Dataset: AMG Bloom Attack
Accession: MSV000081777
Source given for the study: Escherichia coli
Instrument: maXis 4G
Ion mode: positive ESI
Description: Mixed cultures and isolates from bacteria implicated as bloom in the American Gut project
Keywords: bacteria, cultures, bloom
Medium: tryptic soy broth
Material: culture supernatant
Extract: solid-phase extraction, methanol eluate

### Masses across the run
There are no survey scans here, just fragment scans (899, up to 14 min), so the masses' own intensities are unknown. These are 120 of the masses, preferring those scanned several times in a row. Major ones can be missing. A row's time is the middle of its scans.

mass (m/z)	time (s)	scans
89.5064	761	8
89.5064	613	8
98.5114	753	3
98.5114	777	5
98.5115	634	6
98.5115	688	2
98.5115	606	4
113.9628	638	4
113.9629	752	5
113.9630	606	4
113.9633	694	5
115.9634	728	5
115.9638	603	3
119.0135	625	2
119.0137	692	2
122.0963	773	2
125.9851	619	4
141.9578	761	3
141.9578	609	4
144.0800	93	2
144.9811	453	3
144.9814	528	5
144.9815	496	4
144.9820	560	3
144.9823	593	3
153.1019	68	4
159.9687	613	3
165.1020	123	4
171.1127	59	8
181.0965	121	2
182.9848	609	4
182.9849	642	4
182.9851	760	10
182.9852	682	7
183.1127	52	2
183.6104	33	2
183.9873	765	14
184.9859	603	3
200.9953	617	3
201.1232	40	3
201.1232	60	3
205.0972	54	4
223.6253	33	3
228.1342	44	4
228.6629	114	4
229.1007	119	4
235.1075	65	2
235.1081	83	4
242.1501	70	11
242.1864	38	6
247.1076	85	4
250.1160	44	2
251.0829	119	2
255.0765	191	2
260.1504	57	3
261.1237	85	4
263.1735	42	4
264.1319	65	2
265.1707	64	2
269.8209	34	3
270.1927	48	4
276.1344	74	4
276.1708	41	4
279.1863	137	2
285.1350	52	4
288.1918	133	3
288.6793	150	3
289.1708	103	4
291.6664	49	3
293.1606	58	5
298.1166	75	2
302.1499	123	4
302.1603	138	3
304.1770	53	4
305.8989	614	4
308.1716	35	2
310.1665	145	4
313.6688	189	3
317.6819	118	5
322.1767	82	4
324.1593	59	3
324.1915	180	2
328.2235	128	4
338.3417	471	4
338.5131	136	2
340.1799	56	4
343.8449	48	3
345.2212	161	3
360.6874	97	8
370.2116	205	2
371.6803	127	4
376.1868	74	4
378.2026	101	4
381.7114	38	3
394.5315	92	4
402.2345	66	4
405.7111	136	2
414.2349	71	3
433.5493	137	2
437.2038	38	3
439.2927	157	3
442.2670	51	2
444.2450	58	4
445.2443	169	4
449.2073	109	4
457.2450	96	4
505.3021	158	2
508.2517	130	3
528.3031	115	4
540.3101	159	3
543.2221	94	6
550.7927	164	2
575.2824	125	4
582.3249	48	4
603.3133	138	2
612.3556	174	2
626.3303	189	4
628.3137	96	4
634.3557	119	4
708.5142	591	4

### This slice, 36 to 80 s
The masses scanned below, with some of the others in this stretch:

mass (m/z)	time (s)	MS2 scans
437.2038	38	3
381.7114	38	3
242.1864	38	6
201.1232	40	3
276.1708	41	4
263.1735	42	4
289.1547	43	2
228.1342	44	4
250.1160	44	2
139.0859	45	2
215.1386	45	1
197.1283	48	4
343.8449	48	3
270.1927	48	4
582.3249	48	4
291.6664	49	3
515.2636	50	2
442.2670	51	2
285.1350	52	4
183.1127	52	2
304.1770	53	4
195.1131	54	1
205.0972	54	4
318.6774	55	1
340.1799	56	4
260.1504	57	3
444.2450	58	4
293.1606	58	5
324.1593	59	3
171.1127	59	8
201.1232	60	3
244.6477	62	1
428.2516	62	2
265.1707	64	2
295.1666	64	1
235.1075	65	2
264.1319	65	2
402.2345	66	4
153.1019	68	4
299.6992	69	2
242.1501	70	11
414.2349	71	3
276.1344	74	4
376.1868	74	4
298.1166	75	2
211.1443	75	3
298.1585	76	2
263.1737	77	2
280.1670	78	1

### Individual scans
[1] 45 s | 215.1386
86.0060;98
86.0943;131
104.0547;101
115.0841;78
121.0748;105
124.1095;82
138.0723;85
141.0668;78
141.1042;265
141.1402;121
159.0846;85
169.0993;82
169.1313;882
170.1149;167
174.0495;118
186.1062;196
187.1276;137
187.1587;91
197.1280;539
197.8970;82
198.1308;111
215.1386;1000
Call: Likely formula C10H18N2O3 ([M+H]+, ion C10H19N2O3+).

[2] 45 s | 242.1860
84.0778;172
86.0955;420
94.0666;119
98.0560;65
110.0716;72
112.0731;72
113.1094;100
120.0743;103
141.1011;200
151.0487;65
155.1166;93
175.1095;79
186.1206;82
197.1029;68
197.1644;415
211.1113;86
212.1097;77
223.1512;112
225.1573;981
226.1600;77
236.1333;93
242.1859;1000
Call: Peaks explained: 225.1573 C12H21N2O2+, 197.1644 C11H21N2O+, 141.1011 C7H13N2O+, 86.0955 C5H12N+. Best ion formula, uncertain: C12H24N3O2+. Estimated probability 0.82.
Structure candidates, most likely first:
3-(4-aminobutyl)-6-(2-methylpropyl)piperazine-2,5-dione, CC(C)CC1NC(=O)C(CCCCN)NC1=O as [M+H]+ 0.15
H-Lys-Leu-OH, CC(C)CC(NC(=O)C(N)CCCCN)C(=O)O as [M+H-H2O]+ 0.09
not listed 0.76

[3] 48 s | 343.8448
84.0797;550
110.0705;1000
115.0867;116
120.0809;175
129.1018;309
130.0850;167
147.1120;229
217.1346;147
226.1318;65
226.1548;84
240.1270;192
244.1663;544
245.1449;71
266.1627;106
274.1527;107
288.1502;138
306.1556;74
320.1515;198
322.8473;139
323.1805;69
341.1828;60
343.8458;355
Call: Fragments with one fitting formula: 120.0809 C8H10N+, 115.0867 C5H11N2O+, 84.0797 C5H10N+. Possible markers: 120.0809 (phenylalanine immonium), 84.0797 (lysine or pipecolate immonium).

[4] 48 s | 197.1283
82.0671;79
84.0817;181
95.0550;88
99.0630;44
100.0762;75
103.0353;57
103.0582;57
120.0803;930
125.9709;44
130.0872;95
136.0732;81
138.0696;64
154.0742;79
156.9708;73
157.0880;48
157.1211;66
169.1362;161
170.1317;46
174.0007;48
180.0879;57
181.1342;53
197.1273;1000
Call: Assigned ions: 130.0872 C6H12NO2+, 120.0803 C8H10N+, 100.0762 C5H10NO+, 84.0817 C5H10N+. Best ion formula, uncertain: C10H17N2O2+. Estimated probability 0.56.

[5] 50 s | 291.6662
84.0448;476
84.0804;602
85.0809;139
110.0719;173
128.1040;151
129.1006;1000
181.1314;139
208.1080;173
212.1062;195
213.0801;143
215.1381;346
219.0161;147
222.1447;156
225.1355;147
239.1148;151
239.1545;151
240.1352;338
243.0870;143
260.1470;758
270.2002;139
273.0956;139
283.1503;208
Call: Fragments with one fitting formula: 84.0804 C5H10N+, 84.0448 C4H6NO+. Possible markers: 84.0804 (lysine or pipecolate immonium), 84.0448 (glutamate or glutamine fragment).

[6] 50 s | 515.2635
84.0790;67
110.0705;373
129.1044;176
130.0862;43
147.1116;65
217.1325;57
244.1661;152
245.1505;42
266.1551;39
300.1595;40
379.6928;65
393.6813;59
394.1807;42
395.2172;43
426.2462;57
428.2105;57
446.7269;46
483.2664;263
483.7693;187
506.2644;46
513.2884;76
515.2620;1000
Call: Fragments with one fitting formula: 84.0790 C5H10N+. Possible markers: 84.0790 (lysine or pipecolate immonium).

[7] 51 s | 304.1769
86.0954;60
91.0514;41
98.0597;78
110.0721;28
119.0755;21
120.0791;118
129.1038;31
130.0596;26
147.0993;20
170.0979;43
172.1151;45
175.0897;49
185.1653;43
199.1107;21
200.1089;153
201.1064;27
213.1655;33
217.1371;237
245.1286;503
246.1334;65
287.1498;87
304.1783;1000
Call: Fragment formulas: 287.1498 C15H19N4O2+, 245.1286 C14H17N2O2+, 120.0791 C8H10N+, 98.0597 C5H8NO+, 91.0514 C2H7N2O2+, 86.0954 C5H12N+. [M+H]+ of C15H21N5O2; probably N=C(N)NCCCC1NC(=O)C(Cc2ccccc2)NC1=O or a near isomer. Estimated probability 0.76. Class: Carboxylic acids and derivatives.

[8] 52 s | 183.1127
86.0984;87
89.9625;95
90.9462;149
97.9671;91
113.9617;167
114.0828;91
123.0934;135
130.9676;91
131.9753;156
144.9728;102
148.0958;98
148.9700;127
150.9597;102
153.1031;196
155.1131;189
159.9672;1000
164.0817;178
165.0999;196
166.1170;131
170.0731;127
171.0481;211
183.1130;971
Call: Composition C9H15N2O2+; not identified further. This scan alone may not settle the call. Some main peaks are unassigned, so the spectrum may be mixed.

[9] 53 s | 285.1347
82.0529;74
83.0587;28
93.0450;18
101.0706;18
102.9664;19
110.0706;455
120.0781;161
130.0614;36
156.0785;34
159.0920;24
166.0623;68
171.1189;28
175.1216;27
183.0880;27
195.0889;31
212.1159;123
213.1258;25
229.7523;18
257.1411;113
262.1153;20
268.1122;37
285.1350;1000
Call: Peaks explained: 120.0781 C3H10N3O2+, 110.0706 C5H8N3+. [M+H]+ of C15H16N4O2; a weak lead is CYCLO(-HIS-PHE), O=C1NC(Cc2cnc[nH]2)C(=O)NC1Cc1ccccc1 or something close to it. Estimated probability 0.67.

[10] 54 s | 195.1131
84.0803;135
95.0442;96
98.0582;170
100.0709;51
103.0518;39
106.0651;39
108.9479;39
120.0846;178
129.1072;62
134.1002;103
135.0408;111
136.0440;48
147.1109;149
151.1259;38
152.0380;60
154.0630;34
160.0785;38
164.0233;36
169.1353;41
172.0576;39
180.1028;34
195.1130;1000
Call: Best ion formula, uncertain: C10H15N2O2+. This scan alone may not settle the call.

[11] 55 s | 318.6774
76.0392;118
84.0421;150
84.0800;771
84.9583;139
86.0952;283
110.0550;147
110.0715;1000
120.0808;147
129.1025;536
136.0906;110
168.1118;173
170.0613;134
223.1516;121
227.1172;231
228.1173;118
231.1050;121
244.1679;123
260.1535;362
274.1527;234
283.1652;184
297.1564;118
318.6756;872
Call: Fragments with one fitting formula: 86.0952 C5H12N+, 84.0800 C5H10N+, 76.0392 C2H6NO2+. Possible markers: 86.0952 (leucine or isoleucine immonium), 84.0800 (lysine or pipecolate immonium).

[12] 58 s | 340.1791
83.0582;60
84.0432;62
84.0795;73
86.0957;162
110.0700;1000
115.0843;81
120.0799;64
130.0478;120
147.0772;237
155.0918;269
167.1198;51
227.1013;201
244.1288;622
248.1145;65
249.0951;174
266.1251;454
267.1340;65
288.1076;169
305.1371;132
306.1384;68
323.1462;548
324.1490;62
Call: Tentatively Alogliptin, Cn1c(=O)cc(N2CCCC(N)C2)n(Cc2ccccc2C#N)c1=O (C18H21N5O2, [M+H]+). This scan alone may not settle the call. Estimated probability 0.51.
Structure candidates for C18H21N5O2 [M+H]+, most likely first:
Alogliptin, Cn1c(=O)cc(N2CCCC(N)C2)n(Cc2ccccc2C#N)c1=O 0.51
not listed 0.49

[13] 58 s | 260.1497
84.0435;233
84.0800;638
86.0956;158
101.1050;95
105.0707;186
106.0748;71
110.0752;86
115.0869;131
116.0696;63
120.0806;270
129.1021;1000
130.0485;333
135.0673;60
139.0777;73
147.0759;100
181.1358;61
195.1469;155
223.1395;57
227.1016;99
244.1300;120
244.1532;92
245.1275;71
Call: Best ion formula, uncertain: C12H22NO5+. This spectrum alone may not be enough to confirm it. Estimated probability 0.62.

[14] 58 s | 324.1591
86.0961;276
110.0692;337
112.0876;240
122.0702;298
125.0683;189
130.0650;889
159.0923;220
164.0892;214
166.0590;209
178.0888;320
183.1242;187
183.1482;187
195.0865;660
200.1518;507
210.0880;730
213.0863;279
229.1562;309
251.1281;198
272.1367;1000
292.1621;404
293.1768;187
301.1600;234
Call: Fragments with one fitting formula: 130.0650 C9H8N+, 86.0961 C5H12N+. Possible markers: 130.0650 (indole methylene), 86.0961 (leucine or isoleucine immonium).

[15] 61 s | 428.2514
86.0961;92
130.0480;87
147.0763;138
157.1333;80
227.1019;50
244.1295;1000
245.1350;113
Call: Likely formula C19H33N5O6 ([M+H]+, ion C19H34N5O6+). This scan alone may not settle the call. Estimated probability 0.90.
Structure candidates for C19H33N5O6 [M+H]+, most likely first:
CC(C)CC(NC(=O)C(C)N)C(=O)N1CCCC1C(=O)NC(CCC(N)=O)C(=O)O (in silico) 0.12
CCC(C)C(NC(=O)C(C)N)C(=O)N1CCCC1C(=O)NC(CCC(N)=O)C(=O)O (in silico) 0.07
not listed 0.81

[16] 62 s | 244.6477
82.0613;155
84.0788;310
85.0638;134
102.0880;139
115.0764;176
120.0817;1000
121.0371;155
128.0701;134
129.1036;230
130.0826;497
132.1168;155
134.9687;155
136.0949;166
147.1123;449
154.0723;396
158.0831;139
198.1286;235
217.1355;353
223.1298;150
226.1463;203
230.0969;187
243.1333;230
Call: Unknown.

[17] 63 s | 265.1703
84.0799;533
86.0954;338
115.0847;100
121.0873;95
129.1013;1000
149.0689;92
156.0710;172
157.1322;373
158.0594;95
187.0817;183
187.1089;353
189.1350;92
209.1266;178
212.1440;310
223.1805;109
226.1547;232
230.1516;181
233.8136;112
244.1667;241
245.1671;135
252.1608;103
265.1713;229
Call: Fragments with one fitting formula: 86.0954 C5H12N+, 84.0799 C5H10N+. Possible markers: 86.0954 (leucine or isoleucine immonium), 84.0799 (lysine or pipecolate immonium).

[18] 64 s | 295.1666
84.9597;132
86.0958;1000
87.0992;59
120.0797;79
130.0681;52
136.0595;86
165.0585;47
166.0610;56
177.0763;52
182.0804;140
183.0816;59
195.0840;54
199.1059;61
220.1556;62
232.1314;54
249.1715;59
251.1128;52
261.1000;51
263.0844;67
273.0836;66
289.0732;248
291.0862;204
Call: [M+H]+ of C15H22N2O4; probably H-Leu-Tyr-OH, CC(C)CC(N)C(=O)NC(Cc1ccc(O)cc1)C(=O)O or a near isomer. Estimated probability 0.74. Class: Carboxylic acids and derivatives. This scan alone may not settle the call.
Structure candidates for C15H22N2O4 [M+H]+, most likely first:
H-Leu-Tyr-OH, CC(C)CC(N)C(=O)NC(Cc1ccc(O)cc1)C(=O)O 0.41
Ile-Tyr, CCC(C)C(N)C(=O)NC(Cc1ccc(O)cc1)C(=O)O 0.27
not listed 0.32

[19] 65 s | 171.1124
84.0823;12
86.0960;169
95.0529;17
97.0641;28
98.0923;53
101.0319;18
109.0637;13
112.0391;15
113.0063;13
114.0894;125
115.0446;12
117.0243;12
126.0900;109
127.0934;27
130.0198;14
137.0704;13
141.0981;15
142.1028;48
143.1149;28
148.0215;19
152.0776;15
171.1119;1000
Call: Likely formula C8H14N2O2 ([M+H]+, ion C8H15N2O2+). This scan alone may not settle the call. Estimated probability 0.76.
Structure candidates for C8H14N2O2 [M+H]+, most likely first:
2-methyl-5-propan-2-yl-2,5-dihydropyrazine-3,6-diol, CC1N=C(O)C(C(C)C)N=C1O 0.07
Levetiracetam, CCC(C(N)=O)N1CCCC1=O 0.03
not listed 0.90

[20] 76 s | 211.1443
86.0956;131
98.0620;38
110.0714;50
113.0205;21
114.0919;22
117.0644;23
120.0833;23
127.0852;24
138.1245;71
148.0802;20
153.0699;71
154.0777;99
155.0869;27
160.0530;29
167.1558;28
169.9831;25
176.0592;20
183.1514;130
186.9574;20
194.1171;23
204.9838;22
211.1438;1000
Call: Fragment formulas: 127.0852 C6H11N2O+, 86.0956 C5H12N+. Composition C11H19N2O2+; not identified further. May be an in-source fragment.

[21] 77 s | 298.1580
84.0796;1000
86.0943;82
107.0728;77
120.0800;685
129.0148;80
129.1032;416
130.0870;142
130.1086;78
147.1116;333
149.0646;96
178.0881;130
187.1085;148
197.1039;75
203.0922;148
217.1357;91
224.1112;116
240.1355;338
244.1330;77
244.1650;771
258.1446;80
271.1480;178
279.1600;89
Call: Mass differences fit HCN to 271.1480. Fragments with one fitting formula: 129.1032 C6H13N2O+, 84.0796 C5H10N+. Possible markers: 84.0796 (lysine or pipecolate immonium).

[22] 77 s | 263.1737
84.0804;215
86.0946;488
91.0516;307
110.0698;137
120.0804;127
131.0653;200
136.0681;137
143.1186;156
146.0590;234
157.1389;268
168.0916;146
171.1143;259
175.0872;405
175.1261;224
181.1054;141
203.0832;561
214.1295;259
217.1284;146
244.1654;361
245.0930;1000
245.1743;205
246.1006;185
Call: Fragments with one fitting formula: 86.0946 C5H12N+, 84.0804 C5H10N+. Possible markers: 86.0946 (leucine or isoleucine immonium), 84.0804 (lysine or pipecolate immonium).

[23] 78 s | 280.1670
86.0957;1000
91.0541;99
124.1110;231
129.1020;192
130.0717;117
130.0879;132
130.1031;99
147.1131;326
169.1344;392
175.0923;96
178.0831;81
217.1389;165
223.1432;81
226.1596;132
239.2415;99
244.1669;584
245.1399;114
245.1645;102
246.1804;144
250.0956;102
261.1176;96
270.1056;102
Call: Ranked ion formulas (unconfirmed): C14H22N3O3+ 0.10. Mass differences fit H2S to 246.1804. Fragments with one fitting formula: 86.0957 C5H12N+. Possible markers: 86.0957 (leucine or isoleucine immonium).

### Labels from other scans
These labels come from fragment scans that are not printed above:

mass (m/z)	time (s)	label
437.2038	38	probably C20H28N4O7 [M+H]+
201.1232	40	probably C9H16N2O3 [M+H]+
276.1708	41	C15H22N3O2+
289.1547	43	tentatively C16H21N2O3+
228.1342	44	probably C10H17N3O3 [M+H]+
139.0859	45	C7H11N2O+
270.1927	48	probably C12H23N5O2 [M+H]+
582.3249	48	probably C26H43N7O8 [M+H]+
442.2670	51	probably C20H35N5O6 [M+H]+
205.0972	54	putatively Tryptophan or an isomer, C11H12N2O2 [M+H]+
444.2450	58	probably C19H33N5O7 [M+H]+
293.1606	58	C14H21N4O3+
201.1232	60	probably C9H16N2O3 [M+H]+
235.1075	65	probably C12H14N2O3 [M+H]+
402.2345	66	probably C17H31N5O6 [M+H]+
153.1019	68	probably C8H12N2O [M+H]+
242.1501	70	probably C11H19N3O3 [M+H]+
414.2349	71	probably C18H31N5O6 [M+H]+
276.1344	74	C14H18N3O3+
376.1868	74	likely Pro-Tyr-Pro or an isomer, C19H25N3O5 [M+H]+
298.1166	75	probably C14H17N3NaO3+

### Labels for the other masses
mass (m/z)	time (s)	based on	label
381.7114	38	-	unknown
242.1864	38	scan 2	tentatively C12H24N3O2+
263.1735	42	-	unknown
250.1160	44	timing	probably [M+Na]+ of the molecule that gives 228.1342 (C10H17N3O3)
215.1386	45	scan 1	probably C10H18N2O3 [M+H]+
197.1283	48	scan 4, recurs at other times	tentatively C10H17N2O2+ (perhaps background, or a peak's tail)
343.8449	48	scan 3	unknown
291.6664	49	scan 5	unknown
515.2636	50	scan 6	unknown
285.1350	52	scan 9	tentatively CYCLO(-HIS-PHE) or an isomer, C15H16N4O2 [M+H]+
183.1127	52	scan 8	probably C9H15N2O2+ (the spectrum may be mixed)
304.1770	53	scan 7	likely N=C(N)NCCCC1NC(=O)C(Cc2ccccc2)NC1=O or an isomer, C15H21N5O2 [M+H]+
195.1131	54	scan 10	tentatively C10H15N2O2+
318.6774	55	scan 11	unknown
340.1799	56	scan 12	tentatively Alogliptin, C18H21N5O2 [M+H]+
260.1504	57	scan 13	tentatively C12H22NO5+
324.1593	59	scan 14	unknown
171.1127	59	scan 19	probably C8H14N2O2 [M+H]+
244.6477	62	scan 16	unknown
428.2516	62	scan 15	probably C19H33N5O6 [M+H]+
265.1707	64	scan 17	unknown
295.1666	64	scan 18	likely H-Leu-Tyr-OH or an isomer, C15H22N2O4 [M+H]+
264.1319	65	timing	probably [M+Na]+ of the molecule that gives 242.1501 (C11H19N3O3)
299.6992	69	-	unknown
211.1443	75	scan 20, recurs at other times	probably C11H19N2O2+ (perhaps background, or a peak's tail)
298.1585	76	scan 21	unknown
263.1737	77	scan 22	unknown
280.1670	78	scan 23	unknown

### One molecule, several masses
- At 44 s, 2 masses probably come from one molecule, C10H17N3O3: 228.1342 [M+H]+ and 250.1160 [M+Na]+.
- At 70 s, 2 masses probably come from one molecule, C11H19N3O3: 242.1501 [M+H]+ and 264.1319 [M+Na]+.